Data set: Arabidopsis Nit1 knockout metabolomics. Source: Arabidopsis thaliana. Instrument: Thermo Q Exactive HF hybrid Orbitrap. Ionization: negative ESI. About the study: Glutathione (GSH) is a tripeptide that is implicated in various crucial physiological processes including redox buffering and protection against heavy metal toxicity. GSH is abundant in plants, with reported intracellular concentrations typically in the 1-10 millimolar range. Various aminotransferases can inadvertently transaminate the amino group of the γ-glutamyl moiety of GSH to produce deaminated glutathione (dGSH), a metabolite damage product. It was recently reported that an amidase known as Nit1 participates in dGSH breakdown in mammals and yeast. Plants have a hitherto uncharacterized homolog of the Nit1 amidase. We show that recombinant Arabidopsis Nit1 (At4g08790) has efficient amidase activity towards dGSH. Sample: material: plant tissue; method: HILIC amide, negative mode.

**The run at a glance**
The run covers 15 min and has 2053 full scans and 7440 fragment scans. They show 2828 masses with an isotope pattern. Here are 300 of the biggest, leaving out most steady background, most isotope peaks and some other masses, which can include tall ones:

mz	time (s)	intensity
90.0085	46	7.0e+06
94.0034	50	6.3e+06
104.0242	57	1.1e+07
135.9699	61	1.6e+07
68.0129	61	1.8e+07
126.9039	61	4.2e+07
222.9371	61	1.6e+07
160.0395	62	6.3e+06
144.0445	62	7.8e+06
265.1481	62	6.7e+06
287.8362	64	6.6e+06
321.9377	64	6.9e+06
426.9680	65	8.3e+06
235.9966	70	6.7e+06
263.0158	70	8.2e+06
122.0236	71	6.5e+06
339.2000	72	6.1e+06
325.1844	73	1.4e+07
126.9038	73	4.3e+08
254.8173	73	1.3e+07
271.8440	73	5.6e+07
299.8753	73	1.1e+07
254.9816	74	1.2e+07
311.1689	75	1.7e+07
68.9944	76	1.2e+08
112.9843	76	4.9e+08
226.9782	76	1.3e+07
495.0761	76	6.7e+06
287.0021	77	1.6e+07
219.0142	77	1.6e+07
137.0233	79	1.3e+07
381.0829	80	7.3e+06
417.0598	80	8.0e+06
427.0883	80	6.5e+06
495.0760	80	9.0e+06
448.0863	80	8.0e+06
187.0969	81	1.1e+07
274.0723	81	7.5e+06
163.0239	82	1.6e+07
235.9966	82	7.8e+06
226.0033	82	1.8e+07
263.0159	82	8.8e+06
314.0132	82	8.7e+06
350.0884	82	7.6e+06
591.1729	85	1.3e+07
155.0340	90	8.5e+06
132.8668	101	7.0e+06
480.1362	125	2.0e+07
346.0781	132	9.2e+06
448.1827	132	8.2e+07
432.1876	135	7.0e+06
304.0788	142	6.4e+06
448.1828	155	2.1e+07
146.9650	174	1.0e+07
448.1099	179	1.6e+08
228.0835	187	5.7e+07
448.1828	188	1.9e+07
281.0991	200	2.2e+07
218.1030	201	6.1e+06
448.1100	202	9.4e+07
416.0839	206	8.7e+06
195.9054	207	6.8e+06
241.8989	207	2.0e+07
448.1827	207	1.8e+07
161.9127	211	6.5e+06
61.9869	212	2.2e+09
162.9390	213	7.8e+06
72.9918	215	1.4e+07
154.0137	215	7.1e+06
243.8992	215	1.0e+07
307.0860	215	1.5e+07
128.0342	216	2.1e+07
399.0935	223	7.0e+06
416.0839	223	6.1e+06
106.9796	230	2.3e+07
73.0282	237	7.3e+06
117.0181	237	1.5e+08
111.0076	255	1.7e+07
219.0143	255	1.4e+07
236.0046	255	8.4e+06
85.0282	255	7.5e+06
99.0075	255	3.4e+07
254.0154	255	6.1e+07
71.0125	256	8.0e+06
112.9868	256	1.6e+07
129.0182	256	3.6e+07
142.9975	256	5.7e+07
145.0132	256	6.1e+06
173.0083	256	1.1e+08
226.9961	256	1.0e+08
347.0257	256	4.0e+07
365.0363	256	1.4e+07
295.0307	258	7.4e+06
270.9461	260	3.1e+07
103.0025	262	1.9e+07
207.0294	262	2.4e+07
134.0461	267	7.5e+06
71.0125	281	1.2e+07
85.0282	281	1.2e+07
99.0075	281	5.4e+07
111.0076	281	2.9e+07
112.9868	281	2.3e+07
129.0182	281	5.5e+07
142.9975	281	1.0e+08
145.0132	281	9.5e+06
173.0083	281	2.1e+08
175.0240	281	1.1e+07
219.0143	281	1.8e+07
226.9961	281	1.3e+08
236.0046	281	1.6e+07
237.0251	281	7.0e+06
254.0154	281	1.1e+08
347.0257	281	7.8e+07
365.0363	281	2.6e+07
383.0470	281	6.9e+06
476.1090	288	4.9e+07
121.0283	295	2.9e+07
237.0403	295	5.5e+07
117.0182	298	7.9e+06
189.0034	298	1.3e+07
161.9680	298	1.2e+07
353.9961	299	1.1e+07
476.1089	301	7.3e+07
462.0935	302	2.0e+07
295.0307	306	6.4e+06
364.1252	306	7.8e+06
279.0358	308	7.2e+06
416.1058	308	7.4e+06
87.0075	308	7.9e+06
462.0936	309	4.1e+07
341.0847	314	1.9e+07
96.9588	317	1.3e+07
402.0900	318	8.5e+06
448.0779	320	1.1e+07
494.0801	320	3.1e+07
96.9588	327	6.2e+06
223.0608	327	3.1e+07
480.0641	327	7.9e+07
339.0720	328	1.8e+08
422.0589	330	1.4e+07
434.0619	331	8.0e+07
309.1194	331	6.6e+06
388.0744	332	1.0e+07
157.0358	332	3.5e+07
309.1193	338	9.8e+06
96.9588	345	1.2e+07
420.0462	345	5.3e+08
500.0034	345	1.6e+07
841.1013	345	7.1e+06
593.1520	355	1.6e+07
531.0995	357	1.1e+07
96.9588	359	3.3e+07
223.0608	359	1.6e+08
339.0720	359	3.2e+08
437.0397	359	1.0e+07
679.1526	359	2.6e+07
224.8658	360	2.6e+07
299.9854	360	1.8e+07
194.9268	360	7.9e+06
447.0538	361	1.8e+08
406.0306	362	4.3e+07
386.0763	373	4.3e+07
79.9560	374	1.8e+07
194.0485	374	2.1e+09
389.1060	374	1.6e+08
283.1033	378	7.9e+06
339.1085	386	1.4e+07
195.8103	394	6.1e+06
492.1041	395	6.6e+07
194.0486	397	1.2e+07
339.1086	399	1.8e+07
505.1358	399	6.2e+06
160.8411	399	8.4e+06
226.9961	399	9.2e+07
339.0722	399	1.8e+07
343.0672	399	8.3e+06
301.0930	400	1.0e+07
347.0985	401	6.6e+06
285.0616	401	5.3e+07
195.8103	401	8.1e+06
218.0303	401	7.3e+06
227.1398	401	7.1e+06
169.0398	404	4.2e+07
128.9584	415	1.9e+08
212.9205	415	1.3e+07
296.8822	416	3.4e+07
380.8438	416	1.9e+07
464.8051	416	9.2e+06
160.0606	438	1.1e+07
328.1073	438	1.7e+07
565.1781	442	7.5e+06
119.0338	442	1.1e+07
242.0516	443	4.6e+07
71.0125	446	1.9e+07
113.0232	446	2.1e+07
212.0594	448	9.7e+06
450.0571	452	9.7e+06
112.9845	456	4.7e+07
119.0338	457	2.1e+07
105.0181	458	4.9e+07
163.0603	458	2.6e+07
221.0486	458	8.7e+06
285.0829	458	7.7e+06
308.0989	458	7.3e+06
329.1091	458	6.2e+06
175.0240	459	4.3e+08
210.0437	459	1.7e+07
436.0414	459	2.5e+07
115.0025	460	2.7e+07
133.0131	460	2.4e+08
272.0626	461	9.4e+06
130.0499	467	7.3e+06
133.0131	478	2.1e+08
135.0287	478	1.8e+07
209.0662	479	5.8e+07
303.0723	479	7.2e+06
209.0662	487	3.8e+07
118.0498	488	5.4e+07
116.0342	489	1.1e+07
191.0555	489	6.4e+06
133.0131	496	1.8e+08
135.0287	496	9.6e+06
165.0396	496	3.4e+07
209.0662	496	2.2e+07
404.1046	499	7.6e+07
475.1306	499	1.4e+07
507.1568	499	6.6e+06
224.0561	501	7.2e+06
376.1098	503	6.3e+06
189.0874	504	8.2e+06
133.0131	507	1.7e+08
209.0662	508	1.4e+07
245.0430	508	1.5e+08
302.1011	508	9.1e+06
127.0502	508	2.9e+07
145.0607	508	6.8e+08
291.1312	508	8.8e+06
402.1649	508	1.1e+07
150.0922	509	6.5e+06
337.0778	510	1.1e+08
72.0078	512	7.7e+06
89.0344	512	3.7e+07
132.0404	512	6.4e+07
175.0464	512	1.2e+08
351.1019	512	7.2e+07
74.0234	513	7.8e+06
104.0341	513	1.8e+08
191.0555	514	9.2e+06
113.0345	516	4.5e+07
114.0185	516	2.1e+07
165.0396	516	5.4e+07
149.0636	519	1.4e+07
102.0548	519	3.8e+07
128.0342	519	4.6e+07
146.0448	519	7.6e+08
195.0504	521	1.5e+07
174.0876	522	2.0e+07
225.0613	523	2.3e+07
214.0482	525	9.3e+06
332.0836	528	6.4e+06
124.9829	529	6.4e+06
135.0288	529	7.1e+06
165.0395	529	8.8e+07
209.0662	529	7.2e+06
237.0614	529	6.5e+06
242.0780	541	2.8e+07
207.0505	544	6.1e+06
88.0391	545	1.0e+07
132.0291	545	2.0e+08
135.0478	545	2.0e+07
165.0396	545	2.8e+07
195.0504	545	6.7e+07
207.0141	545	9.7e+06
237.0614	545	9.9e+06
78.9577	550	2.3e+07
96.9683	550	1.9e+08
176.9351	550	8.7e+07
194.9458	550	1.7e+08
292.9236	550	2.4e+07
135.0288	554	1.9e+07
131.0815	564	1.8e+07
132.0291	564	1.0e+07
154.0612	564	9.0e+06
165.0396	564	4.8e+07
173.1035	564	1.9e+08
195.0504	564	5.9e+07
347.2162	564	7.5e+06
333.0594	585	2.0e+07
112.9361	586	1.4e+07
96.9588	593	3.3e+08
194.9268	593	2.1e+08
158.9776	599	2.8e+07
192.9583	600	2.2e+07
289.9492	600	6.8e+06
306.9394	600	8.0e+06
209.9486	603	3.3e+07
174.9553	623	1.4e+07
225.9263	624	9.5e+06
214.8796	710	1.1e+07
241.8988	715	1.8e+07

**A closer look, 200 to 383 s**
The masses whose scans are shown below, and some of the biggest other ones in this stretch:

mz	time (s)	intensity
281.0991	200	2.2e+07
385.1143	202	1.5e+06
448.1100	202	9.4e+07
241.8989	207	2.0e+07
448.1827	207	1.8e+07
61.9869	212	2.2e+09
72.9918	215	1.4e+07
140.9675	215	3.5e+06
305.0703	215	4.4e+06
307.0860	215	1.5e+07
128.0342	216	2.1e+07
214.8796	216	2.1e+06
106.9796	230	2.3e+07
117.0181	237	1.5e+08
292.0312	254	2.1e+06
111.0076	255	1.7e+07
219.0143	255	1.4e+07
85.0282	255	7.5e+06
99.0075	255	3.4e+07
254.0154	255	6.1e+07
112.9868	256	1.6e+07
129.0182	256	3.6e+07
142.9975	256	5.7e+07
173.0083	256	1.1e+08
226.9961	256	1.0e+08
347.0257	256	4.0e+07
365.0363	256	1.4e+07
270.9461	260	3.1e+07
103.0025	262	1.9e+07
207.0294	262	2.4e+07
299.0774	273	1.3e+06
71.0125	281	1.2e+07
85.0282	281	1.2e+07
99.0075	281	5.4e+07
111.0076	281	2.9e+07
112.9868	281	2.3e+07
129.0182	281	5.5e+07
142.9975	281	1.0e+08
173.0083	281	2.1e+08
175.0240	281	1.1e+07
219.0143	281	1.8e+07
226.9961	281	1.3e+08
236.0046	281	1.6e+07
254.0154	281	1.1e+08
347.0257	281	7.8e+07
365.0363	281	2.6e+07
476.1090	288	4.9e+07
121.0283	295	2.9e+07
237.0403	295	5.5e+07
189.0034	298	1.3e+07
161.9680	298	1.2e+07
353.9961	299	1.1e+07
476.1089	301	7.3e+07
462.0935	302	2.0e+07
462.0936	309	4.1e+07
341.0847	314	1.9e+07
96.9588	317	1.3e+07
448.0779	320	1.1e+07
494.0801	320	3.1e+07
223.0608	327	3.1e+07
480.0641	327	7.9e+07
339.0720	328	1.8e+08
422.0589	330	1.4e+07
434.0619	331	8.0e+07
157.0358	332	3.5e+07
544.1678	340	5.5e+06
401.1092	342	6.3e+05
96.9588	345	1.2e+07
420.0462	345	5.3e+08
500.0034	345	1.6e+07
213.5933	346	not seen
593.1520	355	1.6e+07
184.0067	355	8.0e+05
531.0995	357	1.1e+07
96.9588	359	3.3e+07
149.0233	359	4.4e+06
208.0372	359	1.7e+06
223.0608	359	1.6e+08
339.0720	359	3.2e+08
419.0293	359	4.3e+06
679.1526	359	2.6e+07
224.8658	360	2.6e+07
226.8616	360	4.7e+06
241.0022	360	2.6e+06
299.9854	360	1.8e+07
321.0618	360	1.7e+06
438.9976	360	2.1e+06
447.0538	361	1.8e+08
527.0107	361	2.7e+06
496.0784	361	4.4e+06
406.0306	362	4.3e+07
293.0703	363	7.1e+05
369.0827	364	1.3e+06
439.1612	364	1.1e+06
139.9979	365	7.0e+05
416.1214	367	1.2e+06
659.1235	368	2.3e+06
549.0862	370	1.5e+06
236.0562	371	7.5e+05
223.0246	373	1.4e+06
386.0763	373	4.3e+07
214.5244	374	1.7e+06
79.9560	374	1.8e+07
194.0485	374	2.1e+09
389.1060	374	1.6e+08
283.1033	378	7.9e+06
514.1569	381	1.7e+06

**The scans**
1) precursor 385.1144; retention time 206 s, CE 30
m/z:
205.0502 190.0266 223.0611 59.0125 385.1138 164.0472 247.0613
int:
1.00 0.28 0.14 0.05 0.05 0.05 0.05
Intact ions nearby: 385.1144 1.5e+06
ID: Likely formula C17H22O10 ([M-H]-, ion C17H21O10-).

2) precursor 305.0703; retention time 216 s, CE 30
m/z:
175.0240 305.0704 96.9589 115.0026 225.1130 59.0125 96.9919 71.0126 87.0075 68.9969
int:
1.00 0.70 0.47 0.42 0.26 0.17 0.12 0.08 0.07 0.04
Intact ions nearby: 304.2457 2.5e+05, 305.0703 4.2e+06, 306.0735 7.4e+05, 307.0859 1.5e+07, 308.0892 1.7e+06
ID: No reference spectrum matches. Formula candidates: C12H17O7S-, score 0.72. If right, neutral C12H18O7S, [M-H]-. Under C12H17O7S-: fragment formulas: 175.0240 C6H7O6-, 115.0026 C4H3O4-, 96.9919 C4HO3-, 96.9589 HO4S-, 71.0126 C3H3O2-, 59.0125 C2H3O2-.

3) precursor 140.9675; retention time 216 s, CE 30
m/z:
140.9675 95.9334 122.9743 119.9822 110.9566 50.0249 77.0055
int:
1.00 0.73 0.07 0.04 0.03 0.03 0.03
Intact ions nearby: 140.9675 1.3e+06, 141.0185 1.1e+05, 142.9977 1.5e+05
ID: Assigned product ions: 110.9566 CH3O2S2-, 77.0055 C2H5OS-. Likely formula C2H6O3S2 ([M-H]-, ion C2H5O3S2-). (p = 0.81)

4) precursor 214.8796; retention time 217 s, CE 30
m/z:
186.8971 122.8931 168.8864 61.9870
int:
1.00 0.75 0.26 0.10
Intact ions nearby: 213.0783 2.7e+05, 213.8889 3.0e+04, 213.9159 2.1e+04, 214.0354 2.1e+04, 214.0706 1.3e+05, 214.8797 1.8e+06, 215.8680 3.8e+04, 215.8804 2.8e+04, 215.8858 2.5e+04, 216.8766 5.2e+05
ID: Likely inorganic or metal-containing ion. (p = 0.80)

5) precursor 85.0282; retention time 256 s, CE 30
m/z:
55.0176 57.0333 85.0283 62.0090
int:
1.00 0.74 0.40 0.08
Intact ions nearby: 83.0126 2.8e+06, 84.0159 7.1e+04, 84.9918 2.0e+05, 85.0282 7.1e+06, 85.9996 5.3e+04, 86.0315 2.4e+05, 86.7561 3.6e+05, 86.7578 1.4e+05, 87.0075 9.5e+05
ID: Ion formula probably C4H5O2-. (p = 0.59).
Ranked candidates for C4H6O2 [M-H]-: Methacrylic acid, C=C(C)C(=O)O, p=0.10 | something else, p=0.90

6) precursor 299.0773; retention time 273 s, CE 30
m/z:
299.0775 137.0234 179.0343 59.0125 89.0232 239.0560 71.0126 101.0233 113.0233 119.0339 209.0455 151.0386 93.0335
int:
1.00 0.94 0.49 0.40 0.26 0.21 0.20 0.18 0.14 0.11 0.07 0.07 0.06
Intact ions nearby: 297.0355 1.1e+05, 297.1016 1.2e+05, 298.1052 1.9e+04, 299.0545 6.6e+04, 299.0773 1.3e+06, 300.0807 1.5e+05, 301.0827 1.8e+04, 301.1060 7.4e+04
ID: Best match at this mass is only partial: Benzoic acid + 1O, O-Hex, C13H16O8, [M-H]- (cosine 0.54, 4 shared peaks). Formula candidates: C14H11N4O4-, score 0.12. Mass differences fit C6H10O5 to 137.0234. Low-mass fragments fit 113.0233 C5H5O3-, 101.0233 C4H5O3-, 89.0232 C3H5O3-, 71.0126 C3H3O2-, 59.0125 C2H3O2-.

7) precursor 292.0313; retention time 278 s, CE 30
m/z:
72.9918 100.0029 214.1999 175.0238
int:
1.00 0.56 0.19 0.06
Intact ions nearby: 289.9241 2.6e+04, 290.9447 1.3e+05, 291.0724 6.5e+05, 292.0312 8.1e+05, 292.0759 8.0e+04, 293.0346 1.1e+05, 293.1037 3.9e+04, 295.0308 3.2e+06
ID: Likely magnesium adduct ion: MgC11H10NO7-. (p = 0.64)

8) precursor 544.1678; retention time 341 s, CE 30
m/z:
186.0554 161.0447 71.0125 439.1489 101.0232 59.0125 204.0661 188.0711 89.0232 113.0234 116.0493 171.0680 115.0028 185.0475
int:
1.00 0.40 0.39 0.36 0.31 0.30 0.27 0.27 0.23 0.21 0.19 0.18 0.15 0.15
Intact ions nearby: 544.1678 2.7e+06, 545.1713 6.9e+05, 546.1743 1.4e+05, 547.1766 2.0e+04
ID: Ion formula C23H30NO14-; adduct and structure open. (p = 0.92)

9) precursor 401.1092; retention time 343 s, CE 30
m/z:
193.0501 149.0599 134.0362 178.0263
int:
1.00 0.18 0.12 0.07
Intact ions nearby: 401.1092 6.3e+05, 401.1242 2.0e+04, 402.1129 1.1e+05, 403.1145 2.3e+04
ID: Ion formula C17H21O11-; adduct and structure open. (p = 1.00)

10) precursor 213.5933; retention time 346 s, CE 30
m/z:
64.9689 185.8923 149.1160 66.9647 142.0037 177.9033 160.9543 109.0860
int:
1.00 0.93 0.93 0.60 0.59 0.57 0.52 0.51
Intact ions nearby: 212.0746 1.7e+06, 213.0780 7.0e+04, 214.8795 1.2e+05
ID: Likely inorganic or metal-containing ion. (p = 0.65)

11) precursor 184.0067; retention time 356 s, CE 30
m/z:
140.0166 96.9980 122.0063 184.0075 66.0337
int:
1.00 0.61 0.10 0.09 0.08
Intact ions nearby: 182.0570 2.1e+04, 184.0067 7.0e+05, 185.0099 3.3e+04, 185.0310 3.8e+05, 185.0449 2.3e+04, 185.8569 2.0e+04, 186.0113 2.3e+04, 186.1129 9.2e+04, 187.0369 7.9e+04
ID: Formula C7H7NO3S ([M-H]-), rings plus double bonds: 5. No structure assigned.

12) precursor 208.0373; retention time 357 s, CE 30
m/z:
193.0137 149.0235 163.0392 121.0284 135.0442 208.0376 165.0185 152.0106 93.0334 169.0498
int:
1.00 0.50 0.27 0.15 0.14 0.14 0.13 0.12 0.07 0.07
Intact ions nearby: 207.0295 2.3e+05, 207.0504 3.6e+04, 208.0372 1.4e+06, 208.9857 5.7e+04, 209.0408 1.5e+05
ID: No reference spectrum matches. Formula candidates: C6H11NO5P-, score 0.25.

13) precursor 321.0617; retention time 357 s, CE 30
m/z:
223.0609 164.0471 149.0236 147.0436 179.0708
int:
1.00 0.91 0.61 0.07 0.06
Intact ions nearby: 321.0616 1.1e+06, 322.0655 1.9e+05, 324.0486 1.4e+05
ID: Assigned product ions: 149.0236 C8H5O3-, 147.0436 C9H7O2-. Likely formula C15H14O8 ([M-H]-, ion C15H13O8-). (p = 0.98). Likely class: Cinnamic acids and derivatives.
Ranked candidates: Sinapoyl malate, COc1cc(C=CC(=O)OC(CC(=O)O)C(=O)O)cc(OC)c1O as [M-H-H2O]-, p=0.15 | COc1cc(C=CC(=O)O)cc(OC)c1OC(=O)C=CC(=O)O as [M-H]- (in silico), p=0.15 | something else, p=0.70

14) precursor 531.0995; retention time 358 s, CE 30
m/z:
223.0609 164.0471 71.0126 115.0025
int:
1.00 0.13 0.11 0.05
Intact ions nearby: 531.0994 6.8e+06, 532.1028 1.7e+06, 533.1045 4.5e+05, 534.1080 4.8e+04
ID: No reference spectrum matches. Formula candidates: C22H27O11S2-, score 0.25. Low-mass fragments fit 71.0126 C3H3O2-.

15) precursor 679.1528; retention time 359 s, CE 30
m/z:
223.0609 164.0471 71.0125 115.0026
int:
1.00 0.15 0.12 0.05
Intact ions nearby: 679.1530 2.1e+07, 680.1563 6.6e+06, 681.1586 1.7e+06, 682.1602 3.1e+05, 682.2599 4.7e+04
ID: Fragments: 115.0026 C4H3O4-, 71.0125 C3H3O2-. Ion formula C30H31O18-; adduct and structure open.

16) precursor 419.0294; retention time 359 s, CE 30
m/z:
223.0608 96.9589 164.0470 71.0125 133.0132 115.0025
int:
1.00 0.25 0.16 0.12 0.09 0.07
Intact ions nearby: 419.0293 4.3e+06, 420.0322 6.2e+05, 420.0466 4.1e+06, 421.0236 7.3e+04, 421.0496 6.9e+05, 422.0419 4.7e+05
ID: Peaks explained: 133.0132 C4H5O5-, 96.9589 HO4S-, 71.0125 C3H3O2-. Likely formula C15H16O12S ([M-H]-, ion C15H15O12S-).

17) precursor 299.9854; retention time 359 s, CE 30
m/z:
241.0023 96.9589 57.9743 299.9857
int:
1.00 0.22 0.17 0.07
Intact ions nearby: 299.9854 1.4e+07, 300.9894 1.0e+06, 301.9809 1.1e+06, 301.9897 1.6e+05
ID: Fragments: 96.9589 HO4S-, 57.9743 CNS-. Ion formula probably C7H10NO8S2-.

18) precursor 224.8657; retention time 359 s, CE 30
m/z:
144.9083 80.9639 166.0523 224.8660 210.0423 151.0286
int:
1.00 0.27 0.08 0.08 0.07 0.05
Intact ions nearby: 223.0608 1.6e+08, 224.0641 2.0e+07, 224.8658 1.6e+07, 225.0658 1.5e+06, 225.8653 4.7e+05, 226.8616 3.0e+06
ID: Likely inorganic or metal-containing ion. A better scan would help confirm this. (p = 0.78)

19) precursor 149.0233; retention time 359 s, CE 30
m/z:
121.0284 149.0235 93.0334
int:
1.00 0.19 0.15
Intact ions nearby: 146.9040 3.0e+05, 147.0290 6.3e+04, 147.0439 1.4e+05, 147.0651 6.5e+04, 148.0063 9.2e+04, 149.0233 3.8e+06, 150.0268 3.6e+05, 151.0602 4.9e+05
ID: Ion formula probably C8H5O3-. (p = 0.90)

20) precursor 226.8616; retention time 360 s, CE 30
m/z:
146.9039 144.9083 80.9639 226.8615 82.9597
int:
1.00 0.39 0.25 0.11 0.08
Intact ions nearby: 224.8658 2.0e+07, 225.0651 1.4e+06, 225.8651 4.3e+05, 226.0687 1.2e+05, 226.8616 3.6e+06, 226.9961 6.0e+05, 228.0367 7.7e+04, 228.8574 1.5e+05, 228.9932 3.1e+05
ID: Likely inorganic or metal-containing ion. (p = 0.80)

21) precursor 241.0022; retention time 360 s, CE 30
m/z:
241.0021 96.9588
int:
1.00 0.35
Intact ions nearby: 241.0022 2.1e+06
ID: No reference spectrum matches. Formula candidates: C6H9O8S-, score 0.89. If right, neutral C6H10O8S, [M-H]-.

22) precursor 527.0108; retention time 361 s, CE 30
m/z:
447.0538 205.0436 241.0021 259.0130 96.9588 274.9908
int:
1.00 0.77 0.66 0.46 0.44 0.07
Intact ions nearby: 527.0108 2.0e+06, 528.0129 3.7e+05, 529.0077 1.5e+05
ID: Ion formula probably C16H19N2O12S3-. (p = 0.66).
Ranked candidates for C16H20N2O12S3 [M-H]-: (N-Sulfoindol-3-yl)methylglucosinolate, O=S(=O)(O)ON=C(Cc1cn(S(=O)(=O)O)c2ccccc12)SC1OC(CO)C(O)C(O)C1O, p=0.11 | O=S(=O)(O)OCC1OC(SC(Cc2c[nH]c3ccccc23)=NOS(=O)(=O)O)C(O)C(O)C1O (in silico), p=0.04 | O=S(=O)(O)ON=C(Cc1c[nH]c2ccccc12)SC1OC(CO)C(OS(=O)(=O)O)C(O)C1O (in silico), p=0.03 | something else, p=0.82

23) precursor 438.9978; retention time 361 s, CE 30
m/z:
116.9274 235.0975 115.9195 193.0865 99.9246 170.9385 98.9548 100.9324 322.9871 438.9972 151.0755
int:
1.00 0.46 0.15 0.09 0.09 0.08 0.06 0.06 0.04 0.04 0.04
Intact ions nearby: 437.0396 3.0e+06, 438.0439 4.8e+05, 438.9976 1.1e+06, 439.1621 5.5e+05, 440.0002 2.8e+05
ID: Likely inorganic or metal-containing ion. (p = 0.80)

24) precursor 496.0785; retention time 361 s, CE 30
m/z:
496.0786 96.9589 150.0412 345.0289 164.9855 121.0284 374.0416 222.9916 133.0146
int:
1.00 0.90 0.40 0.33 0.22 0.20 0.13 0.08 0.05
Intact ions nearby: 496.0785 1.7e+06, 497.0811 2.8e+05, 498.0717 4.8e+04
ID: Ion formula probably C17H23N2O11S2-. What was isolated is the M+1 isotope of that ion. (p = 0.71)

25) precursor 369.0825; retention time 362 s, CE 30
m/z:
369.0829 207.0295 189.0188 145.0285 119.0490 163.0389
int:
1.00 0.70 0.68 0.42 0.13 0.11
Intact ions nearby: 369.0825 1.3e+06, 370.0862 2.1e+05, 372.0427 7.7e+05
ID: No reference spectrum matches. Formula: undetermined. Mass differences fit C6H10O5 to 207.0295, C6H12O6 to 189.0188.

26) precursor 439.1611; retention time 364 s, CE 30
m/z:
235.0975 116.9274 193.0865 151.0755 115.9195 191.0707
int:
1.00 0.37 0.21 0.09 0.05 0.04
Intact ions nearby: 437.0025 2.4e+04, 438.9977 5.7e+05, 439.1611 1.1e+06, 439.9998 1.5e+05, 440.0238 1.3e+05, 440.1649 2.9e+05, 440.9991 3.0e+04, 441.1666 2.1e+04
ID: Fragment formulas: 193.0865 C11H13O3-, 151.0755 C9H11O2-. Likely formula C21H28O10 ([M-H]-, ion C21H27O10-).

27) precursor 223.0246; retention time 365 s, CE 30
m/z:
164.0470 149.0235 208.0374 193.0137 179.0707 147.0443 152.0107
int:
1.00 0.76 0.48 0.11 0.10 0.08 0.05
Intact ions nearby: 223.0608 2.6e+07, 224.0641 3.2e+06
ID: Likely formula C10H8O6 ([M-H]-, ion C10H7O6-). Much of the strong signal is not assigned to this ion. The spectrum may be mixed.

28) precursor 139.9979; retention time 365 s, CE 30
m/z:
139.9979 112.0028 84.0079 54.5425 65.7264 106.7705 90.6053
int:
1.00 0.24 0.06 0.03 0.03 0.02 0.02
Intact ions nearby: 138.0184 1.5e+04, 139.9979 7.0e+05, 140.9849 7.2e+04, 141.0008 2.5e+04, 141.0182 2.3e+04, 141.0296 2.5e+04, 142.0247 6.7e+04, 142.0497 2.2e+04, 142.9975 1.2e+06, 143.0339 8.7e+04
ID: Ion formula probably C5H2NO4-. A better scan would help confirm this. (p = 0.83)

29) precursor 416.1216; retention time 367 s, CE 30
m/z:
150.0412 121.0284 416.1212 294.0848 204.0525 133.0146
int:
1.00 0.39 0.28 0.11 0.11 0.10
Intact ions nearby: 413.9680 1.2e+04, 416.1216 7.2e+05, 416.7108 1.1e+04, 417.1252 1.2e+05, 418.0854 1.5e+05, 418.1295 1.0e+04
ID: Likely formula C18H19N5O7 ([M-H]-, ion C18H18N5O7-). (p = 0.86) Likely class: Purine nucleosides.

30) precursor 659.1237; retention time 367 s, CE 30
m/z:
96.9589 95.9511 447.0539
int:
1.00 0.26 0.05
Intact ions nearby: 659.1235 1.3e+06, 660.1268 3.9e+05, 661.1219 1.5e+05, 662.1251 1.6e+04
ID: Likely inorganic or metal-containing ion. (p = 0.80)

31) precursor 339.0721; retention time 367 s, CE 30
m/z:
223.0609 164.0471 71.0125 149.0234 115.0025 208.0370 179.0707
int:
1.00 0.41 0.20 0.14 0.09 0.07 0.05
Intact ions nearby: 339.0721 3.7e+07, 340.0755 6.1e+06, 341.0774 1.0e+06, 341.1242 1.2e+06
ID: Assigned ions: 179.0707 C10H11O3-, 149.0234 C8H5O3-, 115.0025 C4H3O4-, 71.0125 C3H3O2-. C15H16O9, seen as [M-H]-. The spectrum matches Sinapoyl malate, COc1cc(C=CC(=O)OC(CC(=O)O)C(=O)O)cc(OC)c1O (MSI level 2). Class: Phenylpropanoids and polyketides / Cinnamic acids and derivatives.

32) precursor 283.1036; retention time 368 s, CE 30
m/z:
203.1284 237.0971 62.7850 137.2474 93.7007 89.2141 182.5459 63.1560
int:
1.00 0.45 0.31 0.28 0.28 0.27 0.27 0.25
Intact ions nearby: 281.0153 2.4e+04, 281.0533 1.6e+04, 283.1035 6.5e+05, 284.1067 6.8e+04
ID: Ion formula probably C10H19O9-. A better scan would help confirm this.

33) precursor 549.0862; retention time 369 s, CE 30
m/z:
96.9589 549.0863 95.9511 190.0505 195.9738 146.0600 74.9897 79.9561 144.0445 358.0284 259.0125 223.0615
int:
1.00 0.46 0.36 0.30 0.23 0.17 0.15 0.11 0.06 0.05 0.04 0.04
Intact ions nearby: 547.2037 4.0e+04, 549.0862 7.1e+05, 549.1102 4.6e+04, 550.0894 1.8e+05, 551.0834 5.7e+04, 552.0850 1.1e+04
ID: Assigned ions: 190.0505 C10H8NO3-, 146.0600 C9H8NO-, 96.9589 HO4S-. Likely formula C20H26N2O12S2 ([M-H]-, ion C20H25N2O12S2-). (p = 0.72)

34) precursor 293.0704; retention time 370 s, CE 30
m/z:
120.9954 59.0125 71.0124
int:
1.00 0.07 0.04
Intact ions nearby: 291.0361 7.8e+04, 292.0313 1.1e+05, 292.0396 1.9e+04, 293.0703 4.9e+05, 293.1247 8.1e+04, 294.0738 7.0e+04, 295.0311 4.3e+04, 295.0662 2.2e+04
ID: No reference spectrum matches. Formula candidates: C11H17O7S-, score 0.66; C12H13N4O3S-, score 0.33. If right, neutral C11H18O7S, [M-H]-. Low-mass fragments fit 59.0125 C2H3O2-.

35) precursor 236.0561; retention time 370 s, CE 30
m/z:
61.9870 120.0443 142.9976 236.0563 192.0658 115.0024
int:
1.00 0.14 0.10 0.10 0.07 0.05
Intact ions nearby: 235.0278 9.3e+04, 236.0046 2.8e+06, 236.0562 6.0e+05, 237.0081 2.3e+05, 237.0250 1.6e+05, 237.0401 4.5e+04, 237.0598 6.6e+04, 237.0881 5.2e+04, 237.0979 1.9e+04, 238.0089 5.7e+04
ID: Ion formula C11H10NO5-; adduct and structure open. (p = 0.99)

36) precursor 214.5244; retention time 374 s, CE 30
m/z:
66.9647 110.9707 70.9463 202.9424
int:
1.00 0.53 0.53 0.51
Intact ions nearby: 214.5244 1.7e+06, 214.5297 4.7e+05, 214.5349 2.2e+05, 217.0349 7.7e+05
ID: Likely inorganic or metal-containing ion. (p = 0.65)

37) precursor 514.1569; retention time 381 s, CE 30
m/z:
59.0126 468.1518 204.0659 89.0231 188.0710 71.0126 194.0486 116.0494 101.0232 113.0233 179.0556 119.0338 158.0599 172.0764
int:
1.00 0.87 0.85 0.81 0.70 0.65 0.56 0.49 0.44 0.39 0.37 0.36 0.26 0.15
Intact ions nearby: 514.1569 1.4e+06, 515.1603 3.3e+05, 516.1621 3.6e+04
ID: Ion formula C22H28NO13-; adduct and structure open. (p = 0.94)

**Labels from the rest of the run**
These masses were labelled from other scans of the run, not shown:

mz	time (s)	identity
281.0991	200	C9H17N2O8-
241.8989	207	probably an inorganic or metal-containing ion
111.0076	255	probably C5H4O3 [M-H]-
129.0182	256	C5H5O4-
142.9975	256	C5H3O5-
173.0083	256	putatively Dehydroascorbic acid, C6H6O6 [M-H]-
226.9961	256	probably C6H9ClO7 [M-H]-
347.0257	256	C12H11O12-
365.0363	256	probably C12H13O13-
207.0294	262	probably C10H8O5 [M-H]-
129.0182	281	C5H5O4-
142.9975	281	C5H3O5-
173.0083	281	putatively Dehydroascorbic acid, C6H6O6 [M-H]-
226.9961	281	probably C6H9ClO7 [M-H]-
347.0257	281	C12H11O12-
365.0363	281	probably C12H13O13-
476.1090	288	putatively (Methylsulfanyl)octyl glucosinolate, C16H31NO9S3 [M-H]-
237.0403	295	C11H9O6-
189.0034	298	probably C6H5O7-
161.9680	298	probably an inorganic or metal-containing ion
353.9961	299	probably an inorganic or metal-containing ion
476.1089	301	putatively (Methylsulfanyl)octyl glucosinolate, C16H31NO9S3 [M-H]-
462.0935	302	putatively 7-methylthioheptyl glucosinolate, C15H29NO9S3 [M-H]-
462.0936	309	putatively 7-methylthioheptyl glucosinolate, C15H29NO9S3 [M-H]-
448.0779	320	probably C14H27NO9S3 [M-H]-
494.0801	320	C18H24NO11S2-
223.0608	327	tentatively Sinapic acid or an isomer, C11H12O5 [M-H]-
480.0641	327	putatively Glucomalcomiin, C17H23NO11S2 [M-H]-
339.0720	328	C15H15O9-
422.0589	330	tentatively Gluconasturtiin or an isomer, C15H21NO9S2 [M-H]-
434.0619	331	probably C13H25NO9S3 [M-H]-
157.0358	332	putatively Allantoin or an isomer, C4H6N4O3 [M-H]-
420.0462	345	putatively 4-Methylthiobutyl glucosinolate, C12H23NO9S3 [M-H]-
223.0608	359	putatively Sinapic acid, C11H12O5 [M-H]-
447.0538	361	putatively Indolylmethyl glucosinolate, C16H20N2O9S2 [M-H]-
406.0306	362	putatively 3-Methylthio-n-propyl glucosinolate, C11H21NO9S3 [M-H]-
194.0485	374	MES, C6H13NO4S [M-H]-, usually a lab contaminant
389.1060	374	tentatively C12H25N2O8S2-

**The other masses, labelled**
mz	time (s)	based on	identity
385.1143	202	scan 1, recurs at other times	probably C17H22O10 [M-H]- (perhaps background, or a peak's tail)
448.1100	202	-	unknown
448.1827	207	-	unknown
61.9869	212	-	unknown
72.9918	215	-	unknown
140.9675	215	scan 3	probably C2H6O3S2 [M-H]-
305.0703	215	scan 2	unknown
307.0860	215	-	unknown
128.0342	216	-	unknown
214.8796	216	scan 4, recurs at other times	probably an inorganic or metal-containing ion (perhaps background, or a peak's tail)
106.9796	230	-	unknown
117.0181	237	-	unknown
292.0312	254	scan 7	probably a magnesium adduct ion
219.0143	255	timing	probably [M+HCOO]- of the molecule that gives 173.0083 (putatively Dehydroascorbic acid)
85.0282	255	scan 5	tentatively C4H5O2-
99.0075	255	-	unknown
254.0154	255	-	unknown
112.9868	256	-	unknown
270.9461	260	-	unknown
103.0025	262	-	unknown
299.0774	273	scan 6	unknown
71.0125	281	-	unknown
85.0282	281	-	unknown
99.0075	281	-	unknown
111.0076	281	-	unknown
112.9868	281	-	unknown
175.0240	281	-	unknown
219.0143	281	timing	probably [M+HCOO]- of the molecule that gives 173.0083 (putatively Dehydroascorbic acid)
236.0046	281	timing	probably [M+NO3]- of the molecule that gives 173.0083 (putatively Dehydroascorbic acid)
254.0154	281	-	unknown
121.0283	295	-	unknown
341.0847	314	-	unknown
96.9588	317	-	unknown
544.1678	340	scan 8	C23H30NO14-
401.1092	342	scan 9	C17H21O11-
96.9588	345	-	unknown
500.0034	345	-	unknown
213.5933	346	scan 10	probably an inorganic or metal-containing ion (not in the survey scan, so doubtful)
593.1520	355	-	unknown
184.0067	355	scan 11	probably C7H7NO3S [M-H]-
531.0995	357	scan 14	unknown
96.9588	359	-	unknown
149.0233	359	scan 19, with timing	C8H5O3-, probably an in-source fragment of the molecule that gives 339.0720 (putatively Sinapoyl malate)
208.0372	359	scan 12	unknown
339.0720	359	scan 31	putatively Sinapoyl malate, C15H16O9 [M-H]-
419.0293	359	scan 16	probably C15H16O12S [M-H]-
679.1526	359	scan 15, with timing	probably [2M-H]- of the molecule that gives 339.0720 (putatively Sinapoyl malate)
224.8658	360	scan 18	probably an inorganic or metal-containing ion
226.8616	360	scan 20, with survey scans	probably an isotope peak of 224.8658
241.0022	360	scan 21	unknown
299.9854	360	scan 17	tentatively C7H10NO8S2-
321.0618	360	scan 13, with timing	probably [M-H-H2O]- of the molecule that gives 339.0720 (putatively Sinapoyl malate)
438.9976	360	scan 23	probably an inorganic or metal-containing ion
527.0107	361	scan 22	tentatively C16H19N2O12S3-
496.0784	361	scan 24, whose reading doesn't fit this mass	unknown
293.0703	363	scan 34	unknown
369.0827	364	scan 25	unknown
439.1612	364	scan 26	probably C21H28O10 [M-H]-
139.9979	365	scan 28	tentatively C5H2NO4-
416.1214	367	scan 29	probably C18H19N5O7 [M-H]-
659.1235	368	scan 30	probably an inorganic or metal-containing ion
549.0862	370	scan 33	probably C20H26N2O12S2 [M-H]-
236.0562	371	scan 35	C11H10NO5-
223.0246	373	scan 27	probably C10H8O6 [M-H]- (the spectrum may be mixed)
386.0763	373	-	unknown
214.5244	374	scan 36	probably an inorganic or metal-containing ion
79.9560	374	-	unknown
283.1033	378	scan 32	tentatively C10H19O9-
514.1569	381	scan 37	C22H28NO13-

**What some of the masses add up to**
- At 256 s, 2 masses probably come from one molecule, putatively Dehydroascorbic acid (C6H6O6): 173.0083 [M-H]- and 219.0143 [M+HCOO]-.
- At 281 s, 3 masses probably come from one molecule, putatively Dehydroascorbic acid (C6H6O6): 173.0083 [M-H]-, 219.0143 [M+HCOO]- and 236.0046 [M+NO3]-.
- At 359 s, 4 masses probably come from one molecule, putatively Sinapoyl malate (C15H16O9): 339.0720 [M-H]-, 321.0618 [M-H-H2O]-, 679.1526 [2M-H]- and 149.0233 fragment.